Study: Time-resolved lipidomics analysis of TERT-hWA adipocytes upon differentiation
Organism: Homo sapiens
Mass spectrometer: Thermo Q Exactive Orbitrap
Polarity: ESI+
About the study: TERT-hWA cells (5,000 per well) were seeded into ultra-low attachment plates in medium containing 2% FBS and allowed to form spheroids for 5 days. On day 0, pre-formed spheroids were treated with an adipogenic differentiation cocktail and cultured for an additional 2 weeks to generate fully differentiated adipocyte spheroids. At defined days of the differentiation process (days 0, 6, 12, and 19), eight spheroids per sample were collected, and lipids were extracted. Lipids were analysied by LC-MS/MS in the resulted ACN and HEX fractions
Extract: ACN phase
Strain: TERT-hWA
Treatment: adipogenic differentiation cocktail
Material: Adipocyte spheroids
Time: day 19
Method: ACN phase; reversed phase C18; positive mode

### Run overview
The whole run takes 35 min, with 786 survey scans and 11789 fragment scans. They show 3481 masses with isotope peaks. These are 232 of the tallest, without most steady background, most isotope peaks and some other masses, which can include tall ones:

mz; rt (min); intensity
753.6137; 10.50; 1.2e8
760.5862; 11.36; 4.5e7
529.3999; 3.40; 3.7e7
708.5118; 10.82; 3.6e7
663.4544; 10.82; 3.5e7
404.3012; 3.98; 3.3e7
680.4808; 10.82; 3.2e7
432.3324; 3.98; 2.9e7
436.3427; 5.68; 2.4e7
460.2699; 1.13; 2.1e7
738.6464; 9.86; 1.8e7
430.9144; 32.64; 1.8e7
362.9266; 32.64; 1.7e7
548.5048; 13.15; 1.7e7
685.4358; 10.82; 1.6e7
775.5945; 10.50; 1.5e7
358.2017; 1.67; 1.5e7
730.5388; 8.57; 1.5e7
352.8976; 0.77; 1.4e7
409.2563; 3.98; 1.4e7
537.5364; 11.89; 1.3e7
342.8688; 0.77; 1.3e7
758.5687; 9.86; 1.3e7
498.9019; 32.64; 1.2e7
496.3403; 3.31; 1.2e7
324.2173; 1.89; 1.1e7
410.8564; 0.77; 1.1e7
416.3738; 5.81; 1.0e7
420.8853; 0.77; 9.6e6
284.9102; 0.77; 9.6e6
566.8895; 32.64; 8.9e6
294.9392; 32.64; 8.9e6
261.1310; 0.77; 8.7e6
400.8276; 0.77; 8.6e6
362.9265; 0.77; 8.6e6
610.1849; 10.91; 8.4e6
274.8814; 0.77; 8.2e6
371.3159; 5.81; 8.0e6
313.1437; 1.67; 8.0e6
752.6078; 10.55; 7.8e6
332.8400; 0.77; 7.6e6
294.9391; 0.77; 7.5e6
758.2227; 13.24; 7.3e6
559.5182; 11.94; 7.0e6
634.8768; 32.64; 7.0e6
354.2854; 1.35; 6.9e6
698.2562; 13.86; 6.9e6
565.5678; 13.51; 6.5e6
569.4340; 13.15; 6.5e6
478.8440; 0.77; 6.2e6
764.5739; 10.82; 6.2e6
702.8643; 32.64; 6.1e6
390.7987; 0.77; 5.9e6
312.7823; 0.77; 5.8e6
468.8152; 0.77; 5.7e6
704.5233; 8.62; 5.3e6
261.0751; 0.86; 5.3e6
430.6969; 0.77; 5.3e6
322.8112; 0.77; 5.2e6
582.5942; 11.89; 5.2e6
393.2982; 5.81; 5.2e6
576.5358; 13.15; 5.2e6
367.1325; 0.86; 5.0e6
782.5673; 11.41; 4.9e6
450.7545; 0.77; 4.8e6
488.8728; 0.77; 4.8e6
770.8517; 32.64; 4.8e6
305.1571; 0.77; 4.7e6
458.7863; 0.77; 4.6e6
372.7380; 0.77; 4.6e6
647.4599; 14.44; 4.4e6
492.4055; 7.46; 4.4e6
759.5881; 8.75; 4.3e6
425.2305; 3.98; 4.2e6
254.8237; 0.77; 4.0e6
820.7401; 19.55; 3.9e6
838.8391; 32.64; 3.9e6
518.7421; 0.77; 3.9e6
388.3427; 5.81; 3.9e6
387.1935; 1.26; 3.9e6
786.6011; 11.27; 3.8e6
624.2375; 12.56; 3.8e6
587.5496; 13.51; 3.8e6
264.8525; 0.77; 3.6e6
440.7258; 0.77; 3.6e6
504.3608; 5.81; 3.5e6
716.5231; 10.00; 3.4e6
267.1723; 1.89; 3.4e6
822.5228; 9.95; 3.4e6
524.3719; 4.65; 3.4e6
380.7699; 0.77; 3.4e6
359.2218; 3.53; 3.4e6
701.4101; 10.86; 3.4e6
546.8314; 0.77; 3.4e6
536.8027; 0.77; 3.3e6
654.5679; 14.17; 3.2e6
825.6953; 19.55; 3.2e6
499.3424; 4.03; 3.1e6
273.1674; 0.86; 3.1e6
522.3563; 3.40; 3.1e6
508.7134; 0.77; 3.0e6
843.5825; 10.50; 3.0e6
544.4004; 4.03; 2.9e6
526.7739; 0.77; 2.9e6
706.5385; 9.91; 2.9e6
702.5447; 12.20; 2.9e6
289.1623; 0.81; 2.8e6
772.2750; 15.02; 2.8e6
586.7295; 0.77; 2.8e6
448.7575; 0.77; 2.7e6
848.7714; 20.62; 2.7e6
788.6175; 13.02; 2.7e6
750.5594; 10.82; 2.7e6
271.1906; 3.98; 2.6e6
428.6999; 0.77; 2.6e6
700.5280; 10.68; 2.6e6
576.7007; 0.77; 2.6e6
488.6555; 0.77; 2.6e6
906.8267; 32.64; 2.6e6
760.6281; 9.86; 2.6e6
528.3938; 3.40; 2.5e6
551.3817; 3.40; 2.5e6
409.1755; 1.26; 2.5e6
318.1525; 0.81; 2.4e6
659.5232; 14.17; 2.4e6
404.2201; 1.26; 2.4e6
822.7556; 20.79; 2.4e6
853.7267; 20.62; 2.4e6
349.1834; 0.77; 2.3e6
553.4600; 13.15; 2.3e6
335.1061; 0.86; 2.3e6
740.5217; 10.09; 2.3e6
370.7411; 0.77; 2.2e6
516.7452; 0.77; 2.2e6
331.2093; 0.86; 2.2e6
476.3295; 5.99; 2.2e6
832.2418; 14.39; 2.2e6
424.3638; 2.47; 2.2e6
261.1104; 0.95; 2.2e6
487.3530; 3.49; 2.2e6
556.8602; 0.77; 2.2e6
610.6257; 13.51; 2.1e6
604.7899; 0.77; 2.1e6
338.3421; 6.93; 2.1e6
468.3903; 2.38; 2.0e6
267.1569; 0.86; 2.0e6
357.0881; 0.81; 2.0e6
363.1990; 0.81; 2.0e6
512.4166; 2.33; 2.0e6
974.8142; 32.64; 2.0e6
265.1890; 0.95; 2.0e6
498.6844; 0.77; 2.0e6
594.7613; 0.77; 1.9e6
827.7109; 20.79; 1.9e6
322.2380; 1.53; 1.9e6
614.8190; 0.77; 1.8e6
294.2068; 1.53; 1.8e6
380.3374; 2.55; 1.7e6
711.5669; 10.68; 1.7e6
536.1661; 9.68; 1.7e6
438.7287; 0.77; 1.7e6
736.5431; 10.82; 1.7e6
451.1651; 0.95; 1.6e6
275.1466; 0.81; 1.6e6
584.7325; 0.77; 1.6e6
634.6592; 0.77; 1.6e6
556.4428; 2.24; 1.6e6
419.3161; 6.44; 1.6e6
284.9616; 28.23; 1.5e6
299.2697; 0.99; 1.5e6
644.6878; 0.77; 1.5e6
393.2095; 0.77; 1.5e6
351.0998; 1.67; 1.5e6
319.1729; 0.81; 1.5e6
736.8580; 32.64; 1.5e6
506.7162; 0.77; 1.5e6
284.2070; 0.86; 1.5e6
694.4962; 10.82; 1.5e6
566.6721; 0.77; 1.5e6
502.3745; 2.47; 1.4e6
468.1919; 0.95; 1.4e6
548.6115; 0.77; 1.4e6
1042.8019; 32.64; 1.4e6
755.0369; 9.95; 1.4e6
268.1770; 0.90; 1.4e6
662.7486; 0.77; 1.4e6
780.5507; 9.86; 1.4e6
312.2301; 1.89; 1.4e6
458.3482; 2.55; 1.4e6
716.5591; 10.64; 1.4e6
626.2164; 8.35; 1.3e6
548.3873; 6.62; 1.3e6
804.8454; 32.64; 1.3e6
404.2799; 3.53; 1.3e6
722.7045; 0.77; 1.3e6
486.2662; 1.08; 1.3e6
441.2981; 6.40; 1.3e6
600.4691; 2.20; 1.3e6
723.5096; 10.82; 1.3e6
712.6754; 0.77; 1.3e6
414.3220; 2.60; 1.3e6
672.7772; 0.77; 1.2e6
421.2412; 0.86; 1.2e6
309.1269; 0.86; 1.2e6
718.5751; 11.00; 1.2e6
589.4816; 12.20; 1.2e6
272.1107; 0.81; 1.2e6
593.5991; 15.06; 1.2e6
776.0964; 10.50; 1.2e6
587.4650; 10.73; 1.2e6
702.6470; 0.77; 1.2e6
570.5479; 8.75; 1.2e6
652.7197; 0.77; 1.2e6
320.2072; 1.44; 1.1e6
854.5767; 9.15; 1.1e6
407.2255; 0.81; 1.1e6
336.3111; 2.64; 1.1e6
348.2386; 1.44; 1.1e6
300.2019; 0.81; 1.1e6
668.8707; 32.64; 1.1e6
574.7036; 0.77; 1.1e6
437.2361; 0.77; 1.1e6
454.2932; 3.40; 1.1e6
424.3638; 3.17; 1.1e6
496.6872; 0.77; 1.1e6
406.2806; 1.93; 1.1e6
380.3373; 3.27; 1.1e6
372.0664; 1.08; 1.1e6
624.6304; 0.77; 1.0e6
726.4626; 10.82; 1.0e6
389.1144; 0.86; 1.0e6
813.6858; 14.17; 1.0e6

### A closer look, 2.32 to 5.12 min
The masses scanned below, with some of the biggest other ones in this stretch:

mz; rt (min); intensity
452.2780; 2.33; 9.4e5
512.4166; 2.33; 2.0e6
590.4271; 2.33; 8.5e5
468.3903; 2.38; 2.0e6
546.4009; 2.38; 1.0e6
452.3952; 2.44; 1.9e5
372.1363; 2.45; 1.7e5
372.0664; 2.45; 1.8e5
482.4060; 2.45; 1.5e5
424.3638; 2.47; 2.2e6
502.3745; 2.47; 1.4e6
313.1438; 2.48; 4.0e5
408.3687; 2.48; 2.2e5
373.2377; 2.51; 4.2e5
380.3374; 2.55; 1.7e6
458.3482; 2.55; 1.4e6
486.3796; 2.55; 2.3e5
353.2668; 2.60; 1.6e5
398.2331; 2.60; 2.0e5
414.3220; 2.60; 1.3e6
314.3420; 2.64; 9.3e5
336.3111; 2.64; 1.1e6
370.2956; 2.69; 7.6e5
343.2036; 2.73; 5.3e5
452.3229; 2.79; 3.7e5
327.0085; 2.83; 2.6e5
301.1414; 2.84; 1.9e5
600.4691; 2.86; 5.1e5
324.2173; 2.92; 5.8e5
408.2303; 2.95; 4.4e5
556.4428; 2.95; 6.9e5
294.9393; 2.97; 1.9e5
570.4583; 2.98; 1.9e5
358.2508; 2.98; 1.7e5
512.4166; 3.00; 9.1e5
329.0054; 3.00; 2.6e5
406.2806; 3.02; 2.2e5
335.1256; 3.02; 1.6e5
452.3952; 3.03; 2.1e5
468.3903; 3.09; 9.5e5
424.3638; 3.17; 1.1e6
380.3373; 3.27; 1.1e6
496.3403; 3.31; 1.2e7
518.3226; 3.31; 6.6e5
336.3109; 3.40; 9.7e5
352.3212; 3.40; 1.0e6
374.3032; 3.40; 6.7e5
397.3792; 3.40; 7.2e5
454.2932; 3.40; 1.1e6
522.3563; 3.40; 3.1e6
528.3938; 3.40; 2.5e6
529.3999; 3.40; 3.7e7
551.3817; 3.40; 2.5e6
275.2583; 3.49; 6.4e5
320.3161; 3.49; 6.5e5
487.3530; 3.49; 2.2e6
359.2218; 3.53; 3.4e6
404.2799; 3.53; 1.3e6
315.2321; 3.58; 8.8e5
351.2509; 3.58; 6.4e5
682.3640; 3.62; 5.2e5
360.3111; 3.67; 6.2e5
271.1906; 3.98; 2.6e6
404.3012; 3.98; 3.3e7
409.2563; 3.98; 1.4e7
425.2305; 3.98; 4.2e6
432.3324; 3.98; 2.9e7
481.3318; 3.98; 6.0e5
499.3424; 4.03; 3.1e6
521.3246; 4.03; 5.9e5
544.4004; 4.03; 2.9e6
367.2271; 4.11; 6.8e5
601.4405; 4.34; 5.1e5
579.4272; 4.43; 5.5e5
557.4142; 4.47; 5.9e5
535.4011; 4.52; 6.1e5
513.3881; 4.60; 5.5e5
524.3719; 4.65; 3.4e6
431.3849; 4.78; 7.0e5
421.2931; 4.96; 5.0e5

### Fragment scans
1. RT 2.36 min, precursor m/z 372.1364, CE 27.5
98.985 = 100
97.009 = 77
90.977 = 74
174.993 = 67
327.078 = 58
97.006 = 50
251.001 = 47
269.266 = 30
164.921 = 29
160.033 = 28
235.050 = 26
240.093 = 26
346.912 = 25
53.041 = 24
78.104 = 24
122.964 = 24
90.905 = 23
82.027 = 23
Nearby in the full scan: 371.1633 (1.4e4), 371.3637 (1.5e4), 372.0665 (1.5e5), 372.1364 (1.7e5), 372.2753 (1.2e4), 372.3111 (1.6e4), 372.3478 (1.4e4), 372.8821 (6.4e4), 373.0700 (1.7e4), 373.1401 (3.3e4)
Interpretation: Neutral losses: C2H7N to 327.078. The spectrum may be mixed.

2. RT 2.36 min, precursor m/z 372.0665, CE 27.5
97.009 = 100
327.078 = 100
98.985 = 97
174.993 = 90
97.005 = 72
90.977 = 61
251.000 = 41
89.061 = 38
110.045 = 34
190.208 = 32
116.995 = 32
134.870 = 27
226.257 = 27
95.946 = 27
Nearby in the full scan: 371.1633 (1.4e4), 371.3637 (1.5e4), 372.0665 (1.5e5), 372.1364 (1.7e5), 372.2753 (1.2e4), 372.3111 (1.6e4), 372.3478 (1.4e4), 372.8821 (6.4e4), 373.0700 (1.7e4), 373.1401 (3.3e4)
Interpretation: Likely inorganic or metal-containing ion. A better scan would help confirm this. Confidence 0.78. The spectrum may be mixed.

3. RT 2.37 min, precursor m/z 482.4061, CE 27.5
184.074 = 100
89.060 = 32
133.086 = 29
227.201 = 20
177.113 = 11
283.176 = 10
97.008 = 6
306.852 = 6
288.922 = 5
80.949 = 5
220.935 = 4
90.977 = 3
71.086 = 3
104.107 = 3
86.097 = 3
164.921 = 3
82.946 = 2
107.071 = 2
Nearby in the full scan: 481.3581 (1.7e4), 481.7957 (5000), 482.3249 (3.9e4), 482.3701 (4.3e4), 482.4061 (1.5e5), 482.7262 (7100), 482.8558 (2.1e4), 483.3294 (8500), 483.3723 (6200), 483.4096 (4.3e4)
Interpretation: Small ions: 133.086 C6H13O3+, 89.060 C4H9O2+. Often a marker: 133.086 (polyethylene glycol unit), 89.060 (polyethylene glycol unit); isomers are possible.

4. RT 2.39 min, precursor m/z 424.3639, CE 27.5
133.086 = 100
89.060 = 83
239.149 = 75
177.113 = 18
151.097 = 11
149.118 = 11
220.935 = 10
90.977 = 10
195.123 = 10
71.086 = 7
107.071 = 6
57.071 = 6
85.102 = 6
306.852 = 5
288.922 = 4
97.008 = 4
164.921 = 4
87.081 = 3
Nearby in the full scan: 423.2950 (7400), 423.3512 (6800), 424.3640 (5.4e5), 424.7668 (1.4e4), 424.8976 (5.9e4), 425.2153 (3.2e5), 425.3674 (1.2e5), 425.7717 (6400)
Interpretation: [M+NH4]+ of C22H46O6; probably Laureth-5, CCCCCCCCCCCCOCCOCCOCCOCCOCCO or a near isomer. Confidence 0.76.
Assigned peaks:
57.071 C4H9+
71.086 C5H11+
85.102 C6H13+
107.071 C4H11O3+
149.118 C7H17O3+
151.097 C6H15O4+
195.123 C8H19O5+
239.149 C10H23O6+
Chance of each structure for C22H46O6 [M+NH4]+:
Laureth-5, CCCCCCCCCCCCOCCOCCOCCOCCOCCO (0.48)
CCCCCCCCCCC(C)OCCOCCOCCOCCOCCO (0.17)
CCCCCCCCCC(CC)OCCOCCOCCOCCOCCO (0.09)
CCCCCCCC(CCCC)OCCOCCOCCOCCOCCO (0.04)
something else (0.22)

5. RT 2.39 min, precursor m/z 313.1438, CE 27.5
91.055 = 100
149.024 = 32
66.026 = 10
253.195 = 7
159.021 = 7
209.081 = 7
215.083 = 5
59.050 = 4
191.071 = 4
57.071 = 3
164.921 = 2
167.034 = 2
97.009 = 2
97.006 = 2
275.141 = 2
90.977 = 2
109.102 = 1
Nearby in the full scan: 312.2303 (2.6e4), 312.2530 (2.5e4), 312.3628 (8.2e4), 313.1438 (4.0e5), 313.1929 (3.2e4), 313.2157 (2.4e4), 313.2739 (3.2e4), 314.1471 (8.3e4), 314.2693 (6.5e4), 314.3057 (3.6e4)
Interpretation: [M+H]+ of C19H20O4; probably Benzyl butyl phthalate, CCCCOC(=O)c1ccccc1C(=O)OCc1ccccc1 or a near isomer. Confidence 0.83.
Assigned peaks:
91.055 C7H7+
149.024 C8H5O3+
209.081 C11H13O4+

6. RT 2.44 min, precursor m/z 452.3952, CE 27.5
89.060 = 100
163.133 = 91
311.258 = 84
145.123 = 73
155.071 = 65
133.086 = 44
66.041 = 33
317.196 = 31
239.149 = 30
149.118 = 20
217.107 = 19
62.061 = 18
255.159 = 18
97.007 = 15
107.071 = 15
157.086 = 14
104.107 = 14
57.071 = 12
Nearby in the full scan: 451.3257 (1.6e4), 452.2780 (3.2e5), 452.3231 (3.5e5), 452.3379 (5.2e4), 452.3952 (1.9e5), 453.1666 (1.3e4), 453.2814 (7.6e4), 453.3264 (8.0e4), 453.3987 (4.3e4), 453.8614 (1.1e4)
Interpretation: C24H54NO6+; most likely C24H50O6 as [M+NH4]+. No structure assigned. A better scan would help confirm this. Confidence 0.75. The spectrum may be mixed.
Assigned peaks:
57.071 C4H9+
107.071 C4H11O3+
145.123 C8H17O2+
149.118 C7H17O3+
155.071 C8H11O3+
157.086 C8H13O3+
163.133 C8H19O3+
239.149 C10H23O6+
Chance of each structure for C24H50O6 [M+NH4]+:
CCCCCCCCCCCCCCOCCOCCOCCOCCOCCO (0.21)
CCCCCCCCCCOCCOCCOCCOCCOCCOCCCC (0.06)
something else (0.73)

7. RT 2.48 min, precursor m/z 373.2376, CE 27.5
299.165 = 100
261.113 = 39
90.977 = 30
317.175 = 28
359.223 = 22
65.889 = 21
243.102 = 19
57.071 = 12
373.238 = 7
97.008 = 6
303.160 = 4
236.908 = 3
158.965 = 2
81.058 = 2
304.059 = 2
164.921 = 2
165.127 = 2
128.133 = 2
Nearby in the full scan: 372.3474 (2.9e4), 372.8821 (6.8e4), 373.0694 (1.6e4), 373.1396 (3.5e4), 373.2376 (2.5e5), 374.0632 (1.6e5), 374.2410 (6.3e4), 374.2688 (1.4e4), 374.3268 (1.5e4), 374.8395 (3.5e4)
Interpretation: Tentative composition C23H33O4+. Confidence 0.69.
Assigned peaks:
57.071 C4H9+
243.102 C15H15O3+
261.113 C15H17O4+
299.165 C19H23O3+ (loss of C4H10O)
303.160 C18H23O4+ (loss of C5H10)
317.175 C19H25O4+ (loss of C4H8)
359.223 C22H31O4+ (loss of CH2)
373.238 C23H33O4+ (precursor)

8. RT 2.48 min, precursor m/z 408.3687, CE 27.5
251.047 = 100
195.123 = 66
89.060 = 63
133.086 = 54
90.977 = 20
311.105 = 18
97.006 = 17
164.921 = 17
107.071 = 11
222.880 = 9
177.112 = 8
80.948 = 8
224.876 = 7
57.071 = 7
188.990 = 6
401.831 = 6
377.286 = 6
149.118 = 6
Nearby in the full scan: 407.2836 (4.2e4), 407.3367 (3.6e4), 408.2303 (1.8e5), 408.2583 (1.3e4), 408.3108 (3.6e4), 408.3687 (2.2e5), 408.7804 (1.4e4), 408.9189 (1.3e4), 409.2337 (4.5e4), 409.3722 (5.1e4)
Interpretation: Tentative composition C22H50NO5+. Confidence 0.64. The spectrum may be mixed.
Assigned peaks:
57.071 C4H9+
107.071 C4H11O3+
149.118 C7H17O3+
195.123 C8H19O5+
Chance of each structure for C22H46O5 [M+NH4]+:
2-[2-[2-(2-tetradecoxyethoxy)ethoxy]ethoxy]ethanol, CCCCCCCCCCCCCCOCCOCCOCCOCCO (0.39)
CCCCCCCCCCCCC(C)OCCOCCOCCOCCO (in silico) (0.03)
something else (0.58)

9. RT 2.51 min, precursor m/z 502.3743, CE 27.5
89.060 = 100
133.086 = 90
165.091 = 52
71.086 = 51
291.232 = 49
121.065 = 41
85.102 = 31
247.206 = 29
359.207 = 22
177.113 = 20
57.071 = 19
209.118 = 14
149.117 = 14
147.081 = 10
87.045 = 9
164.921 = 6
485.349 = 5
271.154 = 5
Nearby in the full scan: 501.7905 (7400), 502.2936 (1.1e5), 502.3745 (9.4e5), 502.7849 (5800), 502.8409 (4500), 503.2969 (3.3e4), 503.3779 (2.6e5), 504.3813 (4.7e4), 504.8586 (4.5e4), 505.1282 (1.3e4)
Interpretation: Tentatively CCCCCCCCCc1ccc(OCCOCCOCCOCCOCCOCCO)cc1 or a related isomer (C27H48O7, [M+NH4]+). Confidence 0.52.
Assigned peaks:
57.071 C4H9+
71.086 C5H11+
85.102 C6H13+
87.045 C4H7O2+
121.065 C8H9O+
147.081 C10H11O+
149.117 C7H17O3+
165.091 C10H13O2+
209.118 C12H17O3+
247.206 C17H27O+
271.154 C14H23O5+
359.207 C18H31O7+
485.349 C27H49O7+ (loss of NH3)
Chance of each structure for C27H48O7 [M+NH4]+:
CCCCCCCCCc1ccc(OCCOCCOCCOCCOCCOCCO)cc1 (0.41)
CCCCCCC(C)(C)c1ccc(OCCOCCOCCOCCOCCOCCO)cc1 (0.15)
CCCCCCCCCc1ccccc1OCCOCCOCCOCCOCCOCCO (0.05)
something else (0.39)

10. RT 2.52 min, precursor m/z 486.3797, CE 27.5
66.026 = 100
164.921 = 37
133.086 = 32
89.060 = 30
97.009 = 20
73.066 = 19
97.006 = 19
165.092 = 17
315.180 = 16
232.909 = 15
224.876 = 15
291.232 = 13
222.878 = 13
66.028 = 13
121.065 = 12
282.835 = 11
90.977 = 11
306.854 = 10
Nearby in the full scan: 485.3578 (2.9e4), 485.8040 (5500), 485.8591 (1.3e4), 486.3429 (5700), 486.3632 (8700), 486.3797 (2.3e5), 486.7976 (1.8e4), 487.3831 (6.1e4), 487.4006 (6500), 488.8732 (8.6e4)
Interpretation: Tentative composition C27H52NO6+. A better scan would help confirm this. Some main peaks are unassigned, so the spectrum may be mixed.

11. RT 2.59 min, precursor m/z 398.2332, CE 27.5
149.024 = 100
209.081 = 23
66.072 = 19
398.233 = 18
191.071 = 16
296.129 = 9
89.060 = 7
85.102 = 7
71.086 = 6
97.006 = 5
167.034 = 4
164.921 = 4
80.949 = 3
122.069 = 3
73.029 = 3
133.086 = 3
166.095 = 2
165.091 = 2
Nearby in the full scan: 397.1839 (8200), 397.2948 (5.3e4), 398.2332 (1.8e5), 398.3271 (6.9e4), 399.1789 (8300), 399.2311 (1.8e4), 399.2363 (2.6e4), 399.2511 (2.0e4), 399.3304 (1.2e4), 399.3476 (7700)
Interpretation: Ion formula C24H32NO4+; adduct and structure open. Confidence 1.00.
Assigned peaks:
71.086 C5H11+
85.102 C6H13+
149.024 C8H5O3+
167.034 C8H7O4+
191.071 C11H11O3+
209.081 C11H13O4+
296.129 C18H18NO3+
398.233 C24H32NO4+ (precursor)

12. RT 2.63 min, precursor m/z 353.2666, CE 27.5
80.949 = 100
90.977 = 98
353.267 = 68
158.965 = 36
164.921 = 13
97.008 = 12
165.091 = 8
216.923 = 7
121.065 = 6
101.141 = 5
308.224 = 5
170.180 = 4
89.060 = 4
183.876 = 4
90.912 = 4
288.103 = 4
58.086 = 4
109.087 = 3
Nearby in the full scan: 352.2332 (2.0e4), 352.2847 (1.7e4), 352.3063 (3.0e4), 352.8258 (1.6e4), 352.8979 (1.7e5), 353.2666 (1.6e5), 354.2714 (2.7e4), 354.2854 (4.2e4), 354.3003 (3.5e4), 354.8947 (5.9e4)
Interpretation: Small ions: 121.065 C8H9O+. The spectrum may be mixed.

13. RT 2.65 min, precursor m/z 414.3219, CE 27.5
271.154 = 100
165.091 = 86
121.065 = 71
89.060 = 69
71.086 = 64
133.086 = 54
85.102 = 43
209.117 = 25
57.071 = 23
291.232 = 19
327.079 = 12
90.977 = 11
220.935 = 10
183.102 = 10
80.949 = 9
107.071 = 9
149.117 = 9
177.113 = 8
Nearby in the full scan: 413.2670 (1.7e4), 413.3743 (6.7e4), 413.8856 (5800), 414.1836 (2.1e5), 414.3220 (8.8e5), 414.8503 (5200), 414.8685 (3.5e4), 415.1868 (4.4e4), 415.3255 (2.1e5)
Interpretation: C23H44NO5+; most likely C23H40O5 as [M+NH4]+. No structure assigned. Confidence 0.95.
Assigned peaks:
57.071 C4H9+
71.086 C5H11+
85.102 C6H13+
107.071 C4H11O3+
121.065 C8H9O+
149.117 C7H17O3+
165.091 C10H13O2+
183.102 C10H15O3+
209.117 C12H17O3+
271.154 C14H23O5+

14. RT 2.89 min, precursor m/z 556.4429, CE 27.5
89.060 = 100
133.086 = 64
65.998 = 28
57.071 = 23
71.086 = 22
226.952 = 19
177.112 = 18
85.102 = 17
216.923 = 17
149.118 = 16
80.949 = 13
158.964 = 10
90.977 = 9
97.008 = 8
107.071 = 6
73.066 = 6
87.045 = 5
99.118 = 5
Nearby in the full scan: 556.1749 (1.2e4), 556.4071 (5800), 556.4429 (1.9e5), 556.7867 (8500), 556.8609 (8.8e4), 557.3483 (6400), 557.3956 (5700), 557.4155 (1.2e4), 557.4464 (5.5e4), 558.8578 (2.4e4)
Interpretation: Ion formula C28H62NO9+; adduct and structure open. Confidence 1.00.
Assigned peaks:
57.071 C4H9+
71.086 C5H11+
73.066 C4H9O+
85.102 C6H13+
87.045 C4H7O2+
89.060 C4H9O2+
99.118 C7H15+
107.071 C4H11O3+
133.086 C6H13O3+
149.118 C7H17O3+
177.112 C8H17O4+

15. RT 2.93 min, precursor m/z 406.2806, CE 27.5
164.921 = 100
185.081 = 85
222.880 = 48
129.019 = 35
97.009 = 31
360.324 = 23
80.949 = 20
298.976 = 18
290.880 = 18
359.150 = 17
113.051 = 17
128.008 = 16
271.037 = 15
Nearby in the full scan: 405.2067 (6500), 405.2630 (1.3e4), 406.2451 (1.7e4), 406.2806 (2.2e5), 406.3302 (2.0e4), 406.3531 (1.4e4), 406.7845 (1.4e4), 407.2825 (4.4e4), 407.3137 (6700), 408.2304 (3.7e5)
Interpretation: Tentative composition C20H40NO7+. The call may need more than this one scan. Some main peaks are unassigned, so the spectrum may be mixed.

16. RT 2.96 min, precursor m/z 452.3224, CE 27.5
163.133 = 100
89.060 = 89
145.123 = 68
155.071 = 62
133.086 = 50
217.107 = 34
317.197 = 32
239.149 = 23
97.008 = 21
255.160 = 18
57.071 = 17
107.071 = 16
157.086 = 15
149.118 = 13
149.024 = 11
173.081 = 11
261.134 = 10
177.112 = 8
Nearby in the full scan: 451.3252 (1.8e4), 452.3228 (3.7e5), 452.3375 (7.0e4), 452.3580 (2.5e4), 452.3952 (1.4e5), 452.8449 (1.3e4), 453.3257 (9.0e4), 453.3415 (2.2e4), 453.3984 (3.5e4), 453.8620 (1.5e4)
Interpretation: [M+NH4]+ of C22H42O8, probably Bis[2-(2-butoxyethoxy)ethyl] hexandioate, CCCCOCCOCCOC(=O)CCCCC(=O)OCCOCCOCCCC. Confidence 0.71.
Assigned peaks:
57.071 C4H9+ (*CCCC)
89.060 C4H9O2+
107.071 C4H11O3+
133.086 C6H13O3+
145.123 C8H17O2+ (*CCOCCOCCCC)
149.024 C8H5O3+
149.118 C7H17O3+
155.071 C8H11O3+
157.086 C8H13O3+
163.133 C8H19O3+ (*OCCOCCOCCCC)
173.081 C8H13O4+
177.112 C8H17O4+
217.107 C10H17O5+
239.149 C10H23O6+
Chance of each structure for C22H42O8 [M+NH4]+:
Bis[2-(2-butoxyethoxy)ethyl] hexandioate, CCCCOCCOCCOC(=O)CCCCC(=O)OCCOCCOCCCC (0.71)
something else (0.29)

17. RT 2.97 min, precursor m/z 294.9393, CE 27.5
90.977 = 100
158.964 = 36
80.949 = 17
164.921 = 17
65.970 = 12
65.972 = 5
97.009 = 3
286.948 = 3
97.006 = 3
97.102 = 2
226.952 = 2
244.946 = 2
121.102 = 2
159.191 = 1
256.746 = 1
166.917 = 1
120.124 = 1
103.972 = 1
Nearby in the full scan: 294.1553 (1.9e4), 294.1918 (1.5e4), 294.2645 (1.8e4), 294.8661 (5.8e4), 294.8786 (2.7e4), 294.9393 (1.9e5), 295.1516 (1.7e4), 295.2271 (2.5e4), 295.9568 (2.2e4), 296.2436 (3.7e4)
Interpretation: Likely salt cluster ion. Confidence 0.80.

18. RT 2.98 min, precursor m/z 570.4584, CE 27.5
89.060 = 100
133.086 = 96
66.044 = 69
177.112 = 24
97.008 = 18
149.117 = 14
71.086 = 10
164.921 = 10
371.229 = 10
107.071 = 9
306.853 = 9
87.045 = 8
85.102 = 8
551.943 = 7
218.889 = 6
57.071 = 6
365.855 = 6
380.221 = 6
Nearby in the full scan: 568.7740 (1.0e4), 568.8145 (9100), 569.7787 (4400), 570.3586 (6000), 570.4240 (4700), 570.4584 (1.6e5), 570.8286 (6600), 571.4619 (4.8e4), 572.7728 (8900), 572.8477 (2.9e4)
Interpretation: C29H64NO9+; most likely C29H60O9 as [M+NH4]+. No structure assigned. Confidence 0.90.
Assigned peaks:
57.071 C4H9+
71.086 C5H11+
85.102 C6H13+
87.045 C4H7O2+
89.060 C4H9O2+
107.071 C4H11O3+
133.086 C6H13O3+
149.117 C7H17O3+
177.112 C8H17O4+
371.229 C16H35O9+
Chance of each structure for C29H60O9 [M+NH4]+:
CCCCCCCCCCCCCOCCOCCOCCOCCOCCOCCOCCOCCO (0.17)
CCCCCCCCCCCC(C)OCCOCCOCCOCCOCCOCCOCCOCCO (0.10)
CCCCCCCCCCOCCOCCOCCOCCOCCOCCOCCOCCOC(C)C (0.05)
CC(C)CCCCCCCCCCOCCOCCOCCOCCOCCOCCOCCOCCO (0.03)
something else (0.65)

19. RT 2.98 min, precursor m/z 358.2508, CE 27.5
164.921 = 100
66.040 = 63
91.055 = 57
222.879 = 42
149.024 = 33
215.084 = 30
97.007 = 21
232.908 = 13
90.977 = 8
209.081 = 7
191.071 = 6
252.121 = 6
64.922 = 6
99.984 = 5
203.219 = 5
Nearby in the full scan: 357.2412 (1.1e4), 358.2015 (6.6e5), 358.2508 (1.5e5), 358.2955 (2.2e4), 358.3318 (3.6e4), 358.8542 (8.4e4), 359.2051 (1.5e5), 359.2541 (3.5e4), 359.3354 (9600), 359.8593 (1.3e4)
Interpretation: Small ions: 149.024 C8H5O3+, 91.055 C7H7+. Often a marker: 149.024 (phthalate), 91.055 (benzyl or tropylium); isomers are possible. The spectrum may be mixed.

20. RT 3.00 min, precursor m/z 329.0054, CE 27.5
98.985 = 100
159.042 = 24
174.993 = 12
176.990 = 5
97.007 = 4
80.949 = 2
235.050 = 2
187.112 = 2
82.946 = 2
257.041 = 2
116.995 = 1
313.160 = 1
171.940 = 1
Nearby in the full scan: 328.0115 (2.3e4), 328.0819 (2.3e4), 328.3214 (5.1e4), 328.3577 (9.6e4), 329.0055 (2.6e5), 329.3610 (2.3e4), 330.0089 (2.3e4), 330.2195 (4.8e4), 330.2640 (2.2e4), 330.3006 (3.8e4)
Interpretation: Tentative composition C9H19Cl3O4P+. What was isolated is the M+2 isotope of that ion.

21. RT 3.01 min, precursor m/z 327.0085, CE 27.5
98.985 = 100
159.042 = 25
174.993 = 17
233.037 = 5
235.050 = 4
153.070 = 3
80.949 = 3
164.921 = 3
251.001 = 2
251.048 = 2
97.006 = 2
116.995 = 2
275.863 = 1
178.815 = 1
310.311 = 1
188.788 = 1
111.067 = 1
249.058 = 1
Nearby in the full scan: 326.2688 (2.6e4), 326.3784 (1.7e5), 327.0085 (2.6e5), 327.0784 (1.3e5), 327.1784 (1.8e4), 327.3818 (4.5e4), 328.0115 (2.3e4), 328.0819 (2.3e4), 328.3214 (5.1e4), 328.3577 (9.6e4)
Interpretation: Tentative composition C9H19Cl3O4P+.

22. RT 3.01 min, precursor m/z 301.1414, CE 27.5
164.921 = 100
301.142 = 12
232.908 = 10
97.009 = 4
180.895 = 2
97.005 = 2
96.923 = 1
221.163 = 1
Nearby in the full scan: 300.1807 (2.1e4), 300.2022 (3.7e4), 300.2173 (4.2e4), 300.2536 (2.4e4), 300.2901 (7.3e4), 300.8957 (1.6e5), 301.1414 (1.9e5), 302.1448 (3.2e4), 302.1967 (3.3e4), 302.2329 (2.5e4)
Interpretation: Ion formula C16H22NaO4+; adduct and structure open. Another ion of the same compound would help confirm this. Some main peaks are unassigned, so the spectrum may be mixed. The spectrum may be mixed.

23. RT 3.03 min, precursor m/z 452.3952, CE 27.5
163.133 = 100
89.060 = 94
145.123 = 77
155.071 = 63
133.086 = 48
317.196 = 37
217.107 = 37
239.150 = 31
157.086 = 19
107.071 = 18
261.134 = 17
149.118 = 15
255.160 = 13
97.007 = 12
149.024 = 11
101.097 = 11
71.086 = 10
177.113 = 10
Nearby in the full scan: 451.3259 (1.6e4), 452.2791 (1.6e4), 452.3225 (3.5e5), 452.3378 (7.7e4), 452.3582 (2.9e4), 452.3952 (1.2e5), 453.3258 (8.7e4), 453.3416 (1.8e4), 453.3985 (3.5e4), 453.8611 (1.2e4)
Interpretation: C24H54NO6+; most likely C24H50O6 as [M+NH4]+. No structure assigned. Confidence 0.78. The spectrum may be mixed.
Assigned peaks:
71.086 C5H11+
101.097 C6H13O+
107.071 C4H11O3+
145.123 C8H17O2+
149.118 C7H17O3+
155.071 C8H11O3+
157.086 C8H13O3+
163.133 C8H19O3+
239.150 C10H23O6+
Chance of each structure for C24H50O6 [M+NH4]+:
CCCCCCCCCCCCCCOCCOCCOCCOCCOCCO (0.19)
CCCCCCCCCCOCCOCCOCCOCCOCCOCCCC (0.09)
something else (0.72)

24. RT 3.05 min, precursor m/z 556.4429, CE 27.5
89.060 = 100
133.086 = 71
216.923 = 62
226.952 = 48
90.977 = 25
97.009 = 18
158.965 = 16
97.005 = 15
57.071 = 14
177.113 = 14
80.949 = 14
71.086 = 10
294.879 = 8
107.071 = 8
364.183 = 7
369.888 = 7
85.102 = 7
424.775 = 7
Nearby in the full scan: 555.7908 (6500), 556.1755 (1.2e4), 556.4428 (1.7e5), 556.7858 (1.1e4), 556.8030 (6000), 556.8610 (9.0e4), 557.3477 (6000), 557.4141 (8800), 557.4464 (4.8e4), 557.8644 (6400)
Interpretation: [M+NH4]+ of C28H58O9; probably Octaethylene glycol monododecyl ether, CCCCCCCCCCCCOCCOCCOCCOCCOCCOCCOCCOCCO or a near isomer. Confidence 0.75.
Assigned peaks:
57.071 C4H9+
71.086 C5H11+
85.102 C6H13+
89.060 C4H9O2+
107.071 C4H11O3+
133.086 C6H13O3+
177.113 C8H17O4+

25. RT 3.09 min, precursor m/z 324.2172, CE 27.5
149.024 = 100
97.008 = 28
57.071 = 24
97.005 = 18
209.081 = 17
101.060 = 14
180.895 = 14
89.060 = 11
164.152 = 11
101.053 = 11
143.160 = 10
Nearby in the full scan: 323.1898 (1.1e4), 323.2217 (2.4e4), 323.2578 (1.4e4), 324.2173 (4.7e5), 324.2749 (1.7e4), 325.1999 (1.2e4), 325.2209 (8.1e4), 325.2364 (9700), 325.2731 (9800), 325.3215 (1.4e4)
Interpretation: C18H30NO4+; most likely C18H26O4 as [M+NH4]+. No structure assigned. Confidence 0.71. Likely class: Benzene and substituted derivatives.
Assigned peaks:
57.071 C4H9+
101.060 C5H9O2+
149.024 C8H5O3+
209.081 C11H13O4+
Chance of each structure for C18H26O4 [M+NH4]+:
2-O-heptyl 1-O-propyl benzene-1,2-dicarboxylate, CCCCCCCOC(=O)c1ccccc1C(=O)OCCC (0.16)
CCCOC(=O)c1ccccc1C(=O)OC(C(C)C)C(C)C (0.06)
4-O-heptyl 1-O-propyl benzene-1,4-dicarboxylate, CCCCCCCOC(=O)c1ccc(C(=O)OCCC)cc1 (0.05)
3-O-heptyl 1-O-propyl benzene-1,3-dicarboxylate, CCCCCCCOC(=O)c1cccc(C(=O)OCCC)c1 (0.03)
something else (0.70)

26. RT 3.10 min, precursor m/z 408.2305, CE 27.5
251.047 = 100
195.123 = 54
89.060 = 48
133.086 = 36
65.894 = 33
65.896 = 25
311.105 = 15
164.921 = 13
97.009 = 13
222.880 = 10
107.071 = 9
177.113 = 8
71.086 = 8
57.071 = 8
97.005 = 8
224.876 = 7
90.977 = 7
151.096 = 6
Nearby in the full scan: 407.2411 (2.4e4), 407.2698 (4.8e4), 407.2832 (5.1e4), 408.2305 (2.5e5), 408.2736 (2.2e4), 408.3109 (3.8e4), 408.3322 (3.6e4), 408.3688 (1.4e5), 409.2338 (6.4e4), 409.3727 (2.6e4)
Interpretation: Small ions: 133.086 C6H13O3+, 107.071 C4H11O3+, 89.060 C4H9O2+. Often a marker: 133.086 (polyethylene glycol unit), 89.060 (polyethylene glycol unit); isomers are possible. The spectrum may be mixed.

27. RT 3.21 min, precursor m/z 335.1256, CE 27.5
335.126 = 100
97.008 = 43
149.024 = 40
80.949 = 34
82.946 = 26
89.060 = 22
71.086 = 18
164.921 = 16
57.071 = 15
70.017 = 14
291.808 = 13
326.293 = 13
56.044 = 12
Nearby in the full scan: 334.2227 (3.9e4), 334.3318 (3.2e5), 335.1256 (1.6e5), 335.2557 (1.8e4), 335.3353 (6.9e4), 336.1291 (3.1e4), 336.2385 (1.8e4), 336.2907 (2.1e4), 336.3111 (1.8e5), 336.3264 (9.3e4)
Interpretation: Ion formula C19H20NaO4+; adduct and structure open. Another ion of the same compound would help confirm this.

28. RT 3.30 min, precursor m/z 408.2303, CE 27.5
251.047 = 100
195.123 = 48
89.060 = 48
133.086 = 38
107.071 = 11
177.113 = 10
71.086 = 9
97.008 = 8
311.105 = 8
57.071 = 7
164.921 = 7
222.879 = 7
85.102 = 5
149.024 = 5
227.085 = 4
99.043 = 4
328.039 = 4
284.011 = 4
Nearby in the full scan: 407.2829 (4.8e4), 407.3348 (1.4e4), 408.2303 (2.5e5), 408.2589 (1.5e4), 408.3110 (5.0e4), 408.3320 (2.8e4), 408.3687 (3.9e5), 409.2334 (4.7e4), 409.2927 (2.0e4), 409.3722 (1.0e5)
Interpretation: Small ions: 133.086 C6H13O3+, 107.071 C4H11O3+, 89.060 C4H9O2+, 85.102 C6H13+. Often a marker: 133.086 (polyethylene glycol unit), 89.060 (polyethylene glycol unit); isomers are possible. The spectrum may be mixed.

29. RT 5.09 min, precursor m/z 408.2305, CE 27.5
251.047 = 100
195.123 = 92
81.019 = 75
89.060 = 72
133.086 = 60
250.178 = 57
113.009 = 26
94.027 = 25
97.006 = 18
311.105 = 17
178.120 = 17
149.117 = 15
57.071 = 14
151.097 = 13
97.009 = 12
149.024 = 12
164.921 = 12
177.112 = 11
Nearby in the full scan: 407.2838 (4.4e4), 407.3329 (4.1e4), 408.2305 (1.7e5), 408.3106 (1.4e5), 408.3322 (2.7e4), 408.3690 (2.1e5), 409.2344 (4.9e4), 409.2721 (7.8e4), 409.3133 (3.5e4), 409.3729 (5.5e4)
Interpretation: Small ions: 151.097 C6H15O4+, 149.117 C7H17O3+, 133.086 C6H13O3+, 89.060 C4H9O2+. Often a marker: 133.086 (polyethylene glycol unit), 89.060 (polyethylene glycol unit); isomers are possible. The spectrum may be mixed.

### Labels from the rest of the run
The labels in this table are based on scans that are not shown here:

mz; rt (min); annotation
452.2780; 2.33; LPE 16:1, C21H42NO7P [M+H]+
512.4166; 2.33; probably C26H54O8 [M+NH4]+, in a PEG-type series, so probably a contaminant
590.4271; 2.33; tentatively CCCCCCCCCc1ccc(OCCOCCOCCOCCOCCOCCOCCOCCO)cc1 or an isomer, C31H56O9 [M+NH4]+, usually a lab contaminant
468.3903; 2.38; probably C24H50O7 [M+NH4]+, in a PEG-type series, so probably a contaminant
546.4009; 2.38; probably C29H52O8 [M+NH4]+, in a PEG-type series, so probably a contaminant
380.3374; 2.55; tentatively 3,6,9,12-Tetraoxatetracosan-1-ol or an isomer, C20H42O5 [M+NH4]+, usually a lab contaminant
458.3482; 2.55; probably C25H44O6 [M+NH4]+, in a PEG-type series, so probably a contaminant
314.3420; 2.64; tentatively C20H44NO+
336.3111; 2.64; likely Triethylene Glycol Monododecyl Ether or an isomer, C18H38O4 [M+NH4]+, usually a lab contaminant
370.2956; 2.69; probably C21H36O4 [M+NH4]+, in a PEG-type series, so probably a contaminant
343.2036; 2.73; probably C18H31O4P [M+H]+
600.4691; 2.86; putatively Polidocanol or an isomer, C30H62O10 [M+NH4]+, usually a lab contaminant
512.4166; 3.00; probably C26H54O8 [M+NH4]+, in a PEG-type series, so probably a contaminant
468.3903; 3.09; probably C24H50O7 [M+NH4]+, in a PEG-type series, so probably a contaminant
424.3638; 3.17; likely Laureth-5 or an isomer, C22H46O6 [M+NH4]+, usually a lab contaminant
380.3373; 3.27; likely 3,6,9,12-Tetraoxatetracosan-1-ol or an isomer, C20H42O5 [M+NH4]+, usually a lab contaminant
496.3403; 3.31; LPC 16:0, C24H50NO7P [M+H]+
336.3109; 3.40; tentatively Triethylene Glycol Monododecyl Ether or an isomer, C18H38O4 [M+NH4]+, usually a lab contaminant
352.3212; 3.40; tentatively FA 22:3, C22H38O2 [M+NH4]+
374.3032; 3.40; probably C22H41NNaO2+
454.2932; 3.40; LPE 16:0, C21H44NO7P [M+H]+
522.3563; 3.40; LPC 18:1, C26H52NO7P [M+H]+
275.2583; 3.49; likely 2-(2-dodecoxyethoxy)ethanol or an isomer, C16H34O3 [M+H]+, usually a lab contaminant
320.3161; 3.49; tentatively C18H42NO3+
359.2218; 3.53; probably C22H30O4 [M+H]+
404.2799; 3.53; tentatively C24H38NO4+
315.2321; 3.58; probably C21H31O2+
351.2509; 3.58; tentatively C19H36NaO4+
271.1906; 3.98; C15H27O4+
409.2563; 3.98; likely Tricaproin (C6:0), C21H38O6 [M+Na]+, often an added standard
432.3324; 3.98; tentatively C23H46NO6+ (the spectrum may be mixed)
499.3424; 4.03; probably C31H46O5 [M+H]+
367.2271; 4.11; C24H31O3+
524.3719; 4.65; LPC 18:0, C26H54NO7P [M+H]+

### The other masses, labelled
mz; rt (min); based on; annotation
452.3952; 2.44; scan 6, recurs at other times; probably C24H50O6 [M+NH4]+ (the spectrum may be mixed) (perhaps background, or a peak's tail)
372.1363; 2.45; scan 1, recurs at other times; unknown (perhaps background, or a peak's tail)
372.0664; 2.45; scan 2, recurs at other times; probably an inorganic or metal-containing ion (perhaps background, or a peak's tail)
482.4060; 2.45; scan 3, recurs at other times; unknown (perhaps background, or a peak's tail)
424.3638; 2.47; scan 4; likely Laureth-5 or an isomer, C22H46O6 [M+NH4]+, usually a lab contaminant
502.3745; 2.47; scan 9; tentatively CCCCCCCCCc1ccc(OCCOCCOCCOCCOCCOCCO)cc1 or an isomer, C27H48O7 [M+NH4]+, usually a lab contaminant
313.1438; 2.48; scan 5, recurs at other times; likely Benzyl butyl phthalate or an isomer, C19H20O4 [M+H]+, usually a lab contaminant (perhaps background, or a peak's tail)
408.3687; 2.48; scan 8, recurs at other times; tentatively C22H50NO5+ (the spectrum may be mixed) (perhaps background, or a peak's tail)
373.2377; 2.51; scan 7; tentatively C23H33O4+
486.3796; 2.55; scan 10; tentatively C27H52NO6+ (the spectrum may be mixed)
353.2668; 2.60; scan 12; unknown
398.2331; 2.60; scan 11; C24H32NO4+
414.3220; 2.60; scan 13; probably C23H40O5 [M+NH4]+, in a PEG-type series, so probably a contaminant
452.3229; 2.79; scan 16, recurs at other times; likely Bis[2-(2-butoxyethoxy)ethyl] hexandioate, C22H42O8 [M+NH4]+, usually a lab contaminant (perhaps background, or a peak's tail)
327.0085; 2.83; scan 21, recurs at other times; tentatively C9H19Cl3O4P+ (perhaps background, or a peak's tail)
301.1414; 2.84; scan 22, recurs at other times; probably C16H22NaO4+ (the spectrum may be mixed) (perhaps background, or a peak's tail)
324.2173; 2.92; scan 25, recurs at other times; probably C18H26O4 [M+NH4]+ (perhaps background, or a peak's tail)
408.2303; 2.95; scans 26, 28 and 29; unknown
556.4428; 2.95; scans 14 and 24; likely Octaethylene glycol monododecyl ether or an isomer, C28H58O9 [M+NH4]+, usually a lab contaminant
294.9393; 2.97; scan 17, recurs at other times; probably a salt cluster ion (perhaps background, or a peak's tail)
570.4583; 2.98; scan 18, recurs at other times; probably C29H60O9 [M+NH4]+ (perhaps background, or a peak's tail)
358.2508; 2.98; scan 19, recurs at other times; unknown (perhaps background, or a peak's tail)
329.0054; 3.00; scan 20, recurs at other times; perhaps an isotope peak of C9H19Cl3O4P+ (perhaps background, or a peak's tail)
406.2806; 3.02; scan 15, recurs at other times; tentatively C20H40NO7+ (the spectrum may be mixed) (perhaps background, or a peak's tail)
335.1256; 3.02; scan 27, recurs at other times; probably C19H20NaO4+ (perhaps background, or a peak's tail)
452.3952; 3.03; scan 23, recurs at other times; probably C24H50O6 [M+NH4]+ (the spectrum may be mixed) (perhaps background, or a peak's tail)
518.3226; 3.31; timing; probably [M+Na]+ of the molecule that gives 496.3403 (LPC 16:0)
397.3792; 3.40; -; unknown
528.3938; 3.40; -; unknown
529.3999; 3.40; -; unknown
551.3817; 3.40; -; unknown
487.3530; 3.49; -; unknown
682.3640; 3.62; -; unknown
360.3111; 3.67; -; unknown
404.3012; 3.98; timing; probably [M+NH4]+ of the molecule that gives 409.2563 (likely Tricaproin (C6:0)), often an added standard
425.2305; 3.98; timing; probably [M+K]+ of the molecule that gives 409.2563 (likely Tricaproin (C6:0)), often an added standard
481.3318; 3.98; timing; probably [M+H-H2O]+ of the molecule that gives 499.3424 (C31H46O5)
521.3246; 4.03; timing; probably [M+Na]+ of the molecule that gives 499.3424 (C31H46O5)
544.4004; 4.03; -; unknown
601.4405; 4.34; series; probably a PEG-type polymer or detergent, one of a series with steps of C2H4O
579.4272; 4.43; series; probably a PEG-type polymer or detergent, one of a series with steps of C2H4O
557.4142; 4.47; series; probably a PEG-type polymer or detergent, one of a series with steps of C2H4O
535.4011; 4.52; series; probably a PEG-type polymer or detergent, one of a series with steps of C2H4O
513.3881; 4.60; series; probably a PEG-type polymer or detergent, one of a series with steps of C2H4O
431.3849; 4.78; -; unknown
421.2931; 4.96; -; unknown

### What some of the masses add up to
- At 3.31 min, 2 masses probably come from one molecule, LPC 16:0 (C24H50NO7P): 496.3403 [M+H]+ and 518.3226 [M+Na]+.
- At 3.98 min, 3 masses probably come from one molecule, likely Tricaproin (C6:0) (C21H38O6), often an added standard: 409.2563 [M+Na]+, 404.3012 [M+NH4]+ and 425.2305 [M+K]+.
- At 4.03 min, 3 masses probably come from one molecule, C31H46O5: 499.3424 [M+H]+, 521.3246 [M+Na]+ and 481.3318 [M+H-H2O]+.